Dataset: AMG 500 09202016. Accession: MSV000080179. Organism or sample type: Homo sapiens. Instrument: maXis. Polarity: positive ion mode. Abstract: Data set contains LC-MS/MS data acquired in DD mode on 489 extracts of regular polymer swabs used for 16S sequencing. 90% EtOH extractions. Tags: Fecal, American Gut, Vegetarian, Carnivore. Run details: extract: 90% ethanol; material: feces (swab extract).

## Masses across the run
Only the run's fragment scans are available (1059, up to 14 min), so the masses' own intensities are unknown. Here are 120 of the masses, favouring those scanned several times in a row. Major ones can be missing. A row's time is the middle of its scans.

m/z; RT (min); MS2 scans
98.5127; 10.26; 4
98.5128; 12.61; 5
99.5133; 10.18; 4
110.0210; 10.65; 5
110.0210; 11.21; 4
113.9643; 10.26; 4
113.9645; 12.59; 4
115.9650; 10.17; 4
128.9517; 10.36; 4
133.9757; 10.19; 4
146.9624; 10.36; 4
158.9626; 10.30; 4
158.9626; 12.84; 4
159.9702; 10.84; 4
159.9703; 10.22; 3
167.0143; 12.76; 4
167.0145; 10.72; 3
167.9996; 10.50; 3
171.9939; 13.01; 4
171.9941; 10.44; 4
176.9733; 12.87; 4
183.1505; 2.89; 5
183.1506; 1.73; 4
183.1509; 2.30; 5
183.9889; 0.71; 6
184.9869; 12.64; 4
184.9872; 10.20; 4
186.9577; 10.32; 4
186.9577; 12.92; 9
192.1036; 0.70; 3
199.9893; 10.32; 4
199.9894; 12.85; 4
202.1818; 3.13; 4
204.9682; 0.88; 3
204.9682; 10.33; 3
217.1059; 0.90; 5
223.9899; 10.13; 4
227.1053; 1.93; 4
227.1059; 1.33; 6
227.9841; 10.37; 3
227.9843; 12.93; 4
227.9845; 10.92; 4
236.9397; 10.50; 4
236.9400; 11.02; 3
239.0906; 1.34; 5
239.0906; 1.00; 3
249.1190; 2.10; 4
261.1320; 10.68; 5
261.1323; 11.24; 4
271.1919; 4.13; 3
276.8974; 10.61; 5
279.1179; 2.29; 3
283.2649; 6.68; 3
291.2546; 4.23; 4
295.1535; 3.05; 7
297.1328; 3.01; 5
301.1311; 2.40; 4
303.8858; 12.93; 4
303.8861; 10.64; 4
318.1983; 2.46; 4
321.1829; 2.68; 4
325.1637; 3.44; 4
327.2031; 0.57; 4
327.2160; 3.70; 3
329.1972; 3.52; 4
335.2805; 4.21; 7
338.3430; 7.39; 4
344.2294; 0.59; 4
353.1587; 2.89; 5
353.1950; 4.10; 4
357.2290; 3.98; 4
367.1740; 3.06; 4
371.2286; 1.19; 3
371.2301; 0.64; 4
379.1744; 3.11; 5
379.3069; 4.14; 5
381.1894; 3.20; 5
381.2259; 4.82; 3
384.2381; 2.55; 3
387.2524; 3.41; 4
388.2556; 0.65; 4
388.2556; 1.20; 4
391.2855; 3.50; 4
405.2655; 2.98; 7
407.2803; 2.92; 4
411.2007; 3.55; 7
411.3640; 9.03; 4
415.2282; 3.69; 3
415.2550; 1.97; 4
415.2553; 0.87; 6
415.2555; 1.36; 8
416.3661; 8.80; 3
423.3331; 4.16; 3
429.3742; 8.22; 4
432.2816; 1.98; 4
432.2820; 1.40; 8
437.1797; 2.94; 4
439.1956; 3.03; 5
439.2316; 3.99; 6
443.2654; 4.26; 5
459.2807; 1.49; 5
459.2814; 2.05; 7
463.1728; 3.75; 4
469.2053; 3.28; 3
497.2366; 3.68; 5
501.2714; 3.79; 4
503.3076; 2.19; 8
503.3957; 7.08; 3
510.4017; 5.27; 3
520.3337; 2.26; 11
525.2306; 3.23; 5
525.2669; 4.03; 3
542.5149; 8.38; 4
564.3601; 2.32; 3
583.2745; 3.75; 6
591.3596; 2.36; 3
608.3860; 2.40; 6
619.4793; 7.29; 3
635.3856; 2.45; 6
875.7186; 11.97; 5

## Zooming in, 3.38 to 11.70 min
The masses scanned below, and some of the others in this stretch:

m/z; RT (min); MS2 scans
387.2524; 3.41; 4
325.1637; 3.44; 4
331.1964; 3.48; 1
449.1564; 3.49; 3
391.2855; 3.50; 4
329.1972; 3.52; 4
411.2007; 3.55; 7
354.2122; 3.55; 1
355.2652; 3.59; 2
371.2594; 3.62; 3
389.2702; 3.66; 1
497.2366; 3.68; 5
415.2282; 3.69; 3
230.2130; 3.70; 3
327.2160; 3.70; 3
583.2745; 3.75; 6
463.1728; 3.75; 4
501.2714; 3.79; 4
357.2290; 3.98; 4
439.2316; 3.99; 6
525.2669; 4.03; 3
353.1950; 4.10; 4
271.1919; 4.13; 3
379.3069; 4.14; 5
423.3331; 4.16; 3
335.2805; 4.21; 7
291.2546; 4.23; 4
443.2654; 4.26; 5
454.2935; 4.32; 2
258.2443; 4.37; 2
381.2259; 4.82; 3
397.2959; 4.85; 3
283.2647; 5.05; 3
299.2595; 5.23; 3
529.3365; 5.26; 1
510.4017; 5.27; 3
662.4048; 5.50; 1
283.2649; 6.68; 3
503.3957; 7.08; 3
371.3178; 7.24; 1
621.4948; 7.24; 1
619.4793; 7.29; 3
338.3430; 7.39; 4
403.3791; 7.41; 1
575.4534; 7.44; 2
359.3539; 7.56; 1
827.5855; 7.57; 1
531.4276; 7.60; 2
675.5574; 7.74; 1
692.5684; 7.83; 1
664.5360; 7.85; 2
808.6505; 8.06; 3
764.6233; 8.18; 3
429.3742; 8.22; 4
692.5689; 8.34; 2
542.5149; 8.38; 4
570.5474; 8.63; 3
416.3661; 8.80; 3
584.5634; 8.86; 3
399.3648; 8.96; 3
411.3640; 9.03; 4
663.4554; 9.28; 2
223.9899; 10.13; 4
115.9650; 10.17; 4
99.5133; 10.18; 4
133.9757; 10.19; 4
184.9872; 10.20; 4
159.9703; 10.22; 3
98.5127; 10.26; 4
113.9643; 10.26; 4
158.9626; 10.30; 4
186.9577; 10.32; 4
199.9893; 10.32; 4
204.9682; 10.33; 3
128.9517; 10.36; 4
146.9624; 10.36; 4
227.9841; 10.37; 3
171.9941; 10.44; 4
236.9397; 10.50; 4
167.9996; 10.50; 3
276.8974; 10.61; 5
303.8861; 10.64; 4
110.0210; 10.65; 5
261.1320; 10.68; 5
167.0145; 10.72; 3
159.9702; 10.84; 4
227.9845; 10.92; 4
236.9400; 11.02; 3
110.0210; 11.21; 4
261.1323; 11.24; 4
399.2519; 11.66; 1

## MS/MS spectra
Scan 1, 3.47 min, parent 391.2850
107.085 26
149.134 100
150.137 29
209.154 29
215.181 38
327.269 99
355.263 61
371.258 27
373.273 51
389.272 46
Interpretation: Composition C24H39O4+; not identified further. Confidence 1.00.
Assigned peaks: m/z 355.263 C24H35O2+ (2 H2O lost) | m/z 327.269 C23H35O+ (CH2O2 + H2O lost) | m/z 215.181 C16H23+ (C8H16O4 lost) | m/z 209.154 C13H21O2+ (C11H18O2 lost) | m/z 149.134 C11H17+ | m/z 107.085 C8H11+

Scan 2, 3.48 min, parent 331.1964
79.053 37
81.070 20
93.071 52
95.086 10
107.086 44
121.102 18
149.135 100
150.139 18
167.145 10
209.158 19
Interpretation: Fragments with one fitting formula: 167.145 C11H19O+, 121.102 C9H13+, 107.086 C8H11+, 95.086 C7H11+, 93.071 C7H9+. Formula: undetermined. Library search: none.

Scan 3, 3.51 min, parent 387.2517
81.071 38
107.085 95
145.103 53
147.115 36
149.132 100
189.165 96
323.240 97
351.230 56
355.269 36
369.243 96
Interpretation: Composition C24H35O4+; not identified further. Confidence 0.99.
Assigned peaks: m/z 369.243 C24H33O3+ (H2O lost) | m/z 323.240 C23H31O+ (CH2O2 + H2O lost) | m/z 189.165 C14H21+ (C10H14O4 lost) | m/z 149.132 C11H17+ | m/z 145.103 C11H13+ | m/z 107.085 C8H11+ | m/z 81.071 C6H9+

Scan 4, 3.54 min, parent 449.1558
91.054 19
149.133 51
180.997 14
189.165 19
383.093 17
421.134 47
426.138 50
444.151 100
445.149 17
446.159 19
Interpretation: Best ion formula, uncertain: C19H31KNaO8+. This ion alone may not settle the call. Much of the strong signal is not assigned to this ion.

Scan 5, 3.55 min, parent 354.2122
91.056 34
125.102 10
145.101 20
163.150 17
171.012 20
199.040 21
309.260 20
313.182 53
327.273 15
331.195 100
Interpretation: Best ion formula, uncertain: C15H32NO8+. This spectrum alone may not be enough to confirm it. Much of the strong signal is not assigned to this ion.

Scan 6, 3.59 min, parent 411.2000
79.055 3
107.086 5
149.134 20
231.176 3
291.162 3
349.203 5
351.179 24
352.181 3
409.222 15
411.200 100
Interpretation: Ion C19H32NaO8+, likely [M+Na]+ of C19H32O8; structure open. Confidence 0.95.
Assigned peaks: m/z 411.200 C19H32NaO8+ (precursor) | m/z 351.179 C17H28NaO6+ (C2H4O2 lost) | m/z 349.203 C18H30NaO5+ (CH2O3 lost) | m/z 291.162 C17H23O4+ | m/z 231.176 C16H23O+ | m/z 149.134 C11H17+ | m/z 107.086 C8H11+ | m/z 79.055 C6H7+

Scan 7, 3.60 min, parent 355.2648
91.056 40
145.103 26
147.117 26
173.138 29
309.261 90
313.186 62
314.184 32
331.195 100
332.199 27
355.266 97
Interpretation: Best ion formula, uncertain: C24H35O2+. Possibly formed in the source. Much of the strong signal is not assigned to this ion.

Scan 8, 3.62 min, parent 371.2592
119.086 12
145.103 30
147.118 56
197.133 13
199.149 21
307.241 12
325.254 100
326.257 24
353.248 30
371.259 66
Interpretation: Composition C24H35O3+; not identified further. Confidence 1.00. Class: Steroids and steroid derivatives.
Assigned peaks: m/z 371.259 C24H35O3+ (precursor) | m/z 353.248 C24H33O2+ (H2O lost) | m/z 325.254 C23H33O+ (CH2O2 lost) | m/z 199.149 C15H19+ (C9H16O3 lost) | m/z 197.133 C15H17+ (C9H18O3 lost) | m/z 147.118 C11H15+ | m/z 145.103 C11H13+ | m/z 119.086 C9H11+

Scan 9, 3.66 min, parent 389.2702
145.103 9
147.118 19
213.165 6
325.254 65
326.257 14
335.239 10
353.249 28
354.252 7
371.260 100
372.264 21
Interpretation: Composition C24H37O4+; not identified further. Confidence 1.00.
Assigned peaks: m/z 371.260 C24H35O3+ (H2O lost) | m/z 353.249 C24H33O2+ (2 H2O lost) | m/z 335.239 C24H31O+ (3 H2O lost) | m/z 325.254 C23H33O+ (CH2O2 + H2O lost) | m/z 213.165 C16H21+ (C8H16O4 lost) | m/z 147.118 C11H15+ | m/z 145.103 C11H13+

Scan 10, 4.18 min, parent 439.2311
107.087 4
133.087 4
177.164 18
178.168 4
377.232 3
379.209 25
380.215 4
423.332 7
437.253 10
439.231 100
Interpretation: Ion C21H36NaO8+, likely [M+Na]+ of C21H36O8; structure open. Confidence 0.93.
Assigned peaks: m/z 439.231 C21H36NaO8+ (precursor) | m/z 379.209 C19H32NaO6+ (C2H4O2 lost) | m/z 377.232 C20H34NaO5+ (CH2O3 lost) | m/z 177.164 C13H21+ | m/z 133.087 C6H13O3+ | m/z 107.087 C8H11+

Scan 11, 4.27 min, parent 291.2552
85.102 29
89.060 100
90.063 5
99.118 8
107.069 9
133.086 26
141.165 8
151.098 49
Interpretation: Ion C16H35O4+, likely [M+H]+ of C16H34O4; structure open. Confidence 0.96.
Assigned peaks: m/z 151.098 C6H15O4+ (C10H20 lost) | m/z 141.165 C10H21+ (C6H14O4 lost) | m/z 99.118 C7H15+ (C9H20O4 lost) | m/z 85.102 C6H13+

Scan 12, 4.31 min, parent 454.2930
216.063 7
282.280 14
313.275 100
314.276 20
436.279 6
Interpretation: Lipid: LPE 16:0 (C21H44NO7P, [M+H]+).
Assigned peaks: m/z 313.275 C19H37O3+ (C2H8NO4P lost) | m/z 282.280 C18H36NO+ (C3H9O6P lost)

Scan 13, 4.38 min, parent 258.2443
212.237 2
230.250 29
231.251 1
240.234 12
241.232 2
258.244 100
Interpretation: Ion C15H32NO2+, likely [M+H]+ of C15H31NO2; structure open. Confidence 0.95.
Assigned peaks: m/z 258.244 C15H32NO2+ (precursor) | m/z 240.234 C15H30NO+ (H2O lost) | m/z 230.250 C14H32NO+ (CO lost) | m/z 212.237 C14H30N+ (CH2O2 lost)

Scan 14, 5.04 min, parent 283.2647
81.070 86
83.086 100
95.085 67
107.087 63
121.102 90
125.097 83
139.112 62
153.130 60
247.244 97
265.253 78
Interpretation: Composition C18H35O2+; not identified further. Confidence 1.00.
Assigned peaks: m/z 265.253 C18H33O+ (H2O lost) | m/z 247.244 C18H31+ (2 H2O lost) | m/z 139.112 C9H15O+ (C9H20O lost) | m/z 125.097 C8H13O+ (C10H22O lost) | m/z 121.102 C9H13+ | m/z 95.085 C7H11+ (C11H24O2 lost) | m/z 83.086 C6H11+ | m/z 81.070 C6H9+

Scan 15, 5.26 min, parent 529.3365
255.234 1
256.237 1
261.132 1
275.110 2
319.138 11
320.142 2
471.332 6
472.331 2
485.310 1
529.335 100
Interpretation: Ion C26H50NaO9+, likely [M+Na]+ of C26H50O9; structure open. Confidence 0.99.
Assigned peaks: m/z 529.335 C26H50NaO9+ (precursor) | m/z 485.310 C24H46NaO8+ (C2H4O lost) | m/z 319.138 C12H24NaO8+ | m/z 261.132 C10H22NaO6+ | m/z 255.234 C16H31O2+
Chance of each structure for C26H50O9 [M+Na]+: 0.21 CCCCCCCCCCCCCC(=O)OCCOCCOCCOCCOCCOCC(=O)O (in silico) | 0.79 not listed

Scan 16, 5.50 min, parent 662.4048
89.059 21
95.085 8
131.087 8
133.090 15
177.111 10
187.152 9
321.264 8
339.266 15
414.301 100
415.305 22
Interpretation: Fragments with one fitting formula: 131.087 C10H11+, 89.059 C4H9O2+. Formula: undetermined. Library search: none.

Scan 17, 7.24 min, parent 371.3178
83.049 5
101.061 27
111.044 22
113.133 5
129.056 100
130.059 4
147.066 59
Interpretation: Level 2: Di(2-ethylhexyl) adipate | C22H42O4 | [M+H]+ | CCCCC(CC)COC(=O)CCCCC(=O)OCC(CC)CCCC.
Assigned peaks: m/z 147.066 C6H11O4+ | m/z 129.056 C6H9O3+ | m/z 111.044 C6H7O2+ | m/z 101.061 C5H9O2+

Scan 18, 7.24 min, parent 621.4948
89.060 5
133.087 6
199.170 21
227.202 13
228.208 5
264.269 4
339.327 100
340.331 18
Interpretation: Ion C34H69O9+, likely [M+H]+ of C34H68O9; structure open. Confidence 0.91.
Assigned peaks: m/z 339.327 C22H43O2+ | m/z 227.202 C14H27O2+ | m/z 199.170 C12H23O2+
Chance of each structure for C34H68O9 [M+H]+: 0.20 CCCCCCCCCCCCCCCCCCCC(=O)OCCOCCOCCOCCOCCOCCOCCO (in silico) | 0.80 not listed

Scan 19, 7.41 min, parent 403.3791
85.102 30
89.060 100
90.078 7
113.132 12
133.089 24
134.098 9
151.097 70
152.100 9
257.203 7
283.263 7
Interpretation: Ion C24H51O4+, likely [M+H]+ of C24H50O4; structure open. A better scan would help confirm this. Confidence 0.85.
Assigned peaks: m/z 151.097 C6H15O4+ | m/z 113.132 C8H17+ | m/z 85.102 C6H13+
Chance of each structure for C24H50O4 [M+H]+: 0.31 2-[2-(2-octadecoxyethoxy)ethoxy]ethanol, CCCCCCCCCCCCCCCCCCOCCOCCOCCO | 0.69 not listed

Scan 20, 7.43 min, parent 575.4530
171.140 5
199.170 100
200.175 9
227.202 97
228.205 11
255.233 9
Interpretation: [M+H]+ of C32H62O8; probably CCCCCCCCCCCC(=O)OCCOCCOCCOCCOCCOC(=O)CCCCCCCCC or a near isomer. Confidence 0.71.
Assigned peaks: m/z 255.233 C16H31O2+ | m/z 227.202 C14H27O2+ | m/z 199.170 C12H23O2+ | m/z 171.140 C10H19O2+

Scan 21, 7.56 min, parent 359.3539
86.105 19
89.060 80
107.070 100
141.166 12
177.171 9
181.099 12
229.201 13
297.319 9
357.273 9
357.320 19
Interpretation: Best ion formula, uncertain: C22H47O3+. A better scan would help confirm this. Confidence 0.75.
Assigned peaks: m/z 297.319 C20H41O+ (C2H6O2 lost) | m/z 107.070 C4H11O3+
Chance of each structure for C22H46O3 [M+H]+: 0.09 2-(2-octadecoxyethoxy)ethanol, CCCCCCCCCCCCCCCCCCOCCOCCO | 0.08 2-methoxy-3-octadecoxypropan-1-ol, CCCCCCCCCCCCCCCCCCOCC(CO)OC | 0.05 2-[2-(16-methylheptadecoxy)ethoxy]ethanol, CC(C)CCCCCCCCCCCCCCCOCCOCCO | 0.05 1-methoxy-3-octadecoxypropan-2-ol, CCCCCCCCCCCCCCCCCCOCC(O)COC | 0.73 not listed

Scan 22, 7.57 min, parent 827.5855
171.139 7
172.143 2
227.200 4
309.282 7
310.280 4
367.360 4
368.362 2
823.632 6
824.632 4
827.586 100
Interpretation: Formula: undetermined. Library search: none.

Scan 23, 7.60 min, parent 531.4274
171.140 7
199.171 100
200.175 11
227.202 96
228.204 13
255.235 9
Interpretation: Best ion formula, uncertain: C30H59O7+. Confidence 0.59.
Assigned peaks: m/z 255.235 C16H31O2+ | m/z 227.202 C14H27O2+ | m/z 199.171 C12H23O2+ | m/z 171.140 C10H19O2+
Chance of each structure for C30H58O7 [M+H]+: 0.48 CCCCCCCCCCCC(=O)OCCOCCOCCOCCOC(=O)CCCCCCCCC | 0.52 not listed

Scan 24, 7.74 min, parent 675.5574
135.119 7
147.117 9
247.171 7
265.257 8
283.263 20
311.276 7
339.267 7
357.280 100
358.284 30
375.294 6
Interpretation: Ion C42H75O6+, likely [M+H]+ of C42H74O6; structure open. Confidence 0.86.
Assigned peaks: m/z 375.294 C24H39O3+ | m/z 357.280 C24H37O2+ | m/z 311.276 C23H35+ | m/z 283.263 C18H35O2+ | m/z 247.171 C16H23O2+ | m/z 147.117 C11H15+ | m/z 135.119 C10H15+
Chance of each structure for C42H74O6 [M+H]+: 0.08 CCCCCCC(O)CCCCCCCCCCC(=O)OC1CCC2(C)C(CCC3C2CC(O)C2(C)C(C(C)CCC(=O)O)CCC32)C1 (in silico) | 0.06 CCCCCCC(O)CCCCCCCCCCC(=O)OC1CCC2(C)C(C1)CC(O)C1C2CCC2(C)C(C(C)CCC(=O)O)CCC12 (in silico) | 0.86 not listed

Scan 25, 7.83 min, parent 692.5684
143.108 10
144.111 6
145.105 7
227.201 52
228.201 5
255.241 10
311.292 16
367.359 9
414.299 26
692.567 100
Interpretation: Fragments with one fitting formula: 143.108 C8H15O2+. Formula: undetermined. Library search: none.

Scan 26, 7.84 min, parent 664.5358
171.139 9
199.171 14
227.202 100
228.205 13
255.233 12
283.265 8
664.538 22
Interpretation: [M+NH4]+ of C36H70O9; a weak lead is CCCCCCCCCCCCCCCC(=O)OCCOCCOCCOCCOCCOCCOC(=O)CCCCCCC or something close to it. Confidence 0.52.
Assigned peaks: m/z 664.538 C36H74NO9+ (precursor) | m/z 283.265 C18H35O2+ | m/z 255.233 C16H31O2+ | m/z 227.202 C14H27O2+ | m/z 199.171 C12H23O2+ | m/z 171.139 C10H19O2+
Chance of each structure for C36H70O9 [M+NH4]+: 0.29 CCCCCCCCCCCCCCCC(=O)OCCOCCOCCOCCOCCOCCOC(=O)CCCCCCC | 0.28 CCCCCCCCCCCC(=O)OCCOCCOCCOCCOCCOCCOC(=O)CCCCCCCCCCC | 0.04 CCCCCCCCCCCCCC(=O)OCCOCCOCCOCCOCCOCCOC(=O)CCCCCCCCC (in silico) | 0.39 not listed

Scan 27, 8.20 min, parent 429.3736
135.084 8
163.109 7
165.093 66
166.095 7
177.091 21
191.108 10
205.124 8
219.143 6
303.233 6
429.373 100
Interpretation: Composition C29H49O2+; not identified further. Confidence 0.98.
Assigned peaks: m/z 429.373 C29H49O2+ (precursor) | m/z 303.233 C20H31O2+ (C9H18 lost) | m/z 205.124 C13H17O2+ | m/z 191.108 C12H15O2+ | m/z 177.091 C11H13O2+ | m/z 165.093 C10H13O2+
Chance of each structure for C29H48O2 [M+H]+: 0.26 Cc1c(C)c2c(c(C)c1O)CCC(C)(C=CCC(C)CCCC(C)CCCC(C)C)O2 | 0.74 not listed

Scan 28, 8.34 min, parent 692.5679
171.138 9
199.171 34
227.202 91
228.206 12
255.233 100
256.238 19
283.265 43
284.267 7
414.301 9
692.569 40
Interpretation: Ion C38H78NO9+, likely [M+NH4]+ of C38H74O9; structure open. Confidence 0.90.
Assigned peaks: m/z 692.569 C38H78NO9+ (precursor) | m/z 283.265 C18H35O2+ | m/z 255.233 C16H31O2+ | m/z 227.202 C14H27O2+ | m/z 199.171 C12H23O2+
Chance of each structure for C38H74O9 [M+NH4]+: 0.22 CCCCCCCCCCCCCC(=O)OCCOCCOCCOCCOCCOCCOC(=O)CCCCCCCCCCC (in silico) | 0.78 not listed

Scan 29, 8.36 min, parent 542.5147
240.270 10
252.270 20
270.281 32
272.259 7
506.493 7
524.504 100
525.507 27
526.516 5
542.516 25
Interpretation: Ion C33H68NO4+, likely [M+H]+ of C33H67NO4; structure open. Confidence 1.00. Class: Sphingolipids.
Assigned peaks: m/z 542.516 C33H68NO4+ (precursor) | m/z 524.504 C33H66NO3+ (H2O lost) | m/z 272.259 C16H34NO2+ | m/z 270.281 C17H36NO+ | m/z 252.270 C17H34N+ | m/z 240.270 C16H34N+

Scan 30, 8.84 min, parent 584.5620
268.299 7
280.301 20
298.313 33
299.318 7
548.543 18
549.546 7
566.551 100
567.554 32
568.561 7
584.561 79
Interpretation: Ion C36H74NO4+, likely [M+H]+ of C36H73NO4; structure open. Confidence 0.99.
Assigned peaks: m/z 584.561 C36H74NO4+ (precursor) | m/z 566.551 C36H72NO3+ (H2O lost) | m/z 548.543 C36H70NO2+ (2 H2O lost) | m/z 298.313 C19H40NO+ | m/z 280.301 C19H38N+

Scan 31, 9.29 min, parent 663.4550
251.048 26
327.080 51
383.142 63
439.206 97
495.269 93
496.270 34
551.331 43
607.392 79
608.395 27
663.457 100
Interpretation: Neutral formula C42H63O4P ([M+H]+); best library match Tris(2,4-di-tert-butylphenyl)phosphate, SMILES CC(C)(C)c1ccc(OP(=O)(Oc2ccc(C(C)(C)C)cc2C(C)(C)C)Oc2ccc(C(C)(C)C)cc2C(C)(C)C)c(C(C)(C)C)c1.
Assigned peaks: m/z 663.457 C42H64O4P+ (precursor) | m/z 607.392 C38H56O4P+ (C4H8 lost) | m/z 551.331 C34H48O4P+ (C8H16 lost) | m/z 495.269 C30H40O4P+ (C12H24 lost) | m/z 439.206 C26H32O4P+ | m/z 383.142 C22H24O4P+ | m/z 327.080 C18H16O4P+

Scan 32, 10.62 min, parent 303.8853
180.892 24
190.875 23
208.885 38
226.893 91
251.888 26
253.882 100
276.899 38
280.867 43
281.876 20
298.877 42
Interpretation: Likely inorganic or metal-containing ion. Confidence 0.80.

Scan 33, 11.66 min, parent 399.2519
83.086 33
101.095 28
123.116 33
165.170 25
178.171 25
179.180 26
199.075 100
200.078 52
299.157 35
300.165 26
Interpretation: Tentatively Tri(butoxyethyl)phosphate, CCCCOCCOP(=O)(OCCOCCCC)OCCOCCCC (C18H39O7P, [M+H]+).

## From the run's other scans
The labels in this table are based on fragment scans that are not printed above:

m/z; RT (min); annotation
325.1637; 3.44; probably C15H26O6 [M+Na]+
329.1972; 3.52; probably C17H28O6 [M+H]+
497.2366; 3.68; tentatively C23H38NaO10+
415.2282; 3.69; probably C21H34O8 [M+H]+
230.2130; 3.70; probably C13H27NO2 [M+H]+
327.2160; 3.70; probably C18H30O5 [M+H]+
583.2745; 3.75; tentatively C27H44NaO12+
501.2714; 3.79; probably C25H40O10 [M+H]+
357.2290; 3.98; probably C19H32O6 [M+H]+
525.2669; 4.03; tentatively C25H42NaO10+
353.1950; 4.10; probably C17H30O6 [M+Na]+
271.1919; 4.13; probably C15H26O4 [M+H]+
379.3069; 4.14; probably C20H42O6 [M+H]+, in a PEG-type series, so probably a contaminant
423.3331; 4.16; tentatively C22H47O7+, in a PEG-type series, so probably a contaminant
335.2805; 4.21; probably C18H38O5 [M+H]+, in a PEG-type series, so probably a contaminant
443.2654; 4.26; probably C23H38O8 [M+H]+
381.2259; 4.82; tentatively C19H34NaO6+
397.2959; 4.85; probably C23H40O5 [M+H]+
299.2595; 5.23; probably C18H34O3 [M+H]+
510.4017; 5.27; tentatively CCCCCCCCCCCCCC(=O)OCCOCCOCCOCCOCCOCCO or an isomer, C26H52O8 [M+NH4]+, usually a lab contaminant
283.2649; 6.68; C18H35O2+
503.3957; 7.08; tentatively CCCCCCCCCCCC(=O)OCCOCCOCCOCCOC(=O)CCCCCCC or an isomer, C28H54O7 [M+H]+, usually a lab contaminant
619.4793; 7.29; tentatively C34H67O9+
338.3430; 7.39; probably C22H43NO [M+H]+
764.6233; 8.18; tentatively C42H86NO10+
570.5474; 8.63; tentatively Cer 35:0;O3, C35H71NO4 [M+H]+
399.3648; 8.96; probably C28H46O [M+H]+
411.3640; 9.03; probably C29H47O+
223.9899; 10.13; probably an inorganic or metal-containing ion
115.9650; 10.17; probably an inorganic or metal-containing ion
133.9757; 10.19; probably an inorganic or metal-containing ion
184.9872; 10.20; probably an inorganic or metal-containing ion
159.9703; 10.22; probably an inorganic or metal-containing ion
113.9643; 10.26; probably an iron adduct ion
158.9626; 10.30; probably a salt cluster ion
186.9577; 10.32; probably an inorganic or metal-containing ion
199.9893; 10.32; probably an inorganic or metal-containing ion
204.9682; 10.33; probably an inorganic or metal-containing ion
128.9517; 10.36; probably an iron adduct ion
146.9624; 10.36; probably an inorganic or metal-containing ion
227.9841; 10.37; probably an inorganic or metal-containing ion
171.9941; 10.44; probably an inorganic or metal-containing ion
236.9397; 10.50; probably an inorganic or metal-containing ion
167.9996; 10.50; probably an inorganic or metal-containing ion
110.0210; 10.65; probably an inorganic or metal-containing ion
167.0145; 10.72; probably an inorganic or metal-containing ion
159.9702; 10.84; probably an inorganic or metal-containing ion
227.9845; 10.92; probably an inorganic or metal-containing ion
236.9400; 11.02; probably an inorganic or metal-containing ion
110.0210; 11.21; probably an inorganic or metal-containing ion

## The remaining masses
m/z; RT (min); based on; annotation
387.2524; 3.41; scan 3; C24H35O4+
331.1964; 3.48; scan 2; no label
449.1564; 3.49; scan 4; tentatively C19H31KNaO8+ (the spectrum may be mixed)
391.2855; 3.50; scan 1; C24H39O4+
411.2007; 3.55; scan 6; probably C19H32O8 [M+Na]+
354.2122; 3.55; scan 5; tentatively C15H32NO8+ (the spectrum may be mixed)
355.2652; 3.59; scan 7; tentatively C24H35O2+ (the spectrum may be mixed)
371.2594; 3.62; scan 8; C24H35O3+
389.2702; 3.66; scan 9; C24H37O4+
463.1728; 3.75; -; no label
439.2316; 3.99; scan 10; probably C21H36O8 [M+Na]+
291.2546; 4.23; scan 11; probably C16H34O4 [M+H]+, in a PEG-type series, so probably a contaminant
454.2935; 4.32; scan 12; LPE 16:0, C21H44NO7P [M+H]+
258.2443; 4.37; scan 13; probably C15H31NO2 [M+H]+
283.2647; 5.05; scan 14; C18H35O2+
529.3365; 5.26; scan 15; probably C26H50O9 [M+Na]+
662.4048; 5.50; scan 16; no label
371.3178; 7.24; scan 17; putatively Di(2-ethylhexyl) adipate, C22H42O4 [M+H]+, usually a lab contaminant
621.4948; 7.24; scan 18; probably C34H68O9 [M+H]+
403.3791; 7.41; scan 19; probably C24H50O4 [M+H]+
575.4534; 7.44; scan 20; likely CCCCCCCCCCCC(=O)OCCOCCOCCOCCOCCOC(=O)CCCCCCCCC or an isomer, C32H62O8 [M+H]+, usually a lab contaminant
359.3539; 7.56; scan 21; tentatively C22H47O3+
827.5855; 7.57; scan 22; no label
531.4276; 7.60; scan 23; tentatively C30H59O7+
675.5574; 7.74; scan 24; probably C42H74O6 [M+H]+
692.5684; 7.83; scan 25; no label
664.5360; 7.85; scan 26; tentatively CCCCCCCCCCCCCCCC(=O)OCCOCCOCCOCCOCCOCCOC(=O)CCCCCCC or an isomer, C36H70O9 [M+NH4]+, usually a lab contaminant
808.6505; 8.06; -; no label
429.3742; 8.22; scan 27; C29H49O2+
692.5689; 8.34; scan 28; probably C38H74O9 [M+NH4]+
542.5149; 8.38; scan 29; probably C33H67NO4 [M+H]+
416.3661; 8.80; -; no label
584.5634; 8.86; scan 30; probably C36H73NO4 [M+H]+
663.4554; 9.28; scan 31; putatively Tris(2,4-di-tert-butylphenyl)phosphate, C42H63O4P [M+H]+, usually a lab contaminant
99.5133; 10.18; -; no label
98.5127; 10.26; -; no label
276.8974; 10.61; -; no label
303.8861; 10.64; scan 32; probably an inorganic or metal-containing ion
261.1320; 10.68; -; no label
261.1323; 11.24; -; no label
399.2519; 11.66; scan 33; tentatively Tri(butoxyethyl)phosphate, C18H39O7P [M+H]+, usually a lab contaminant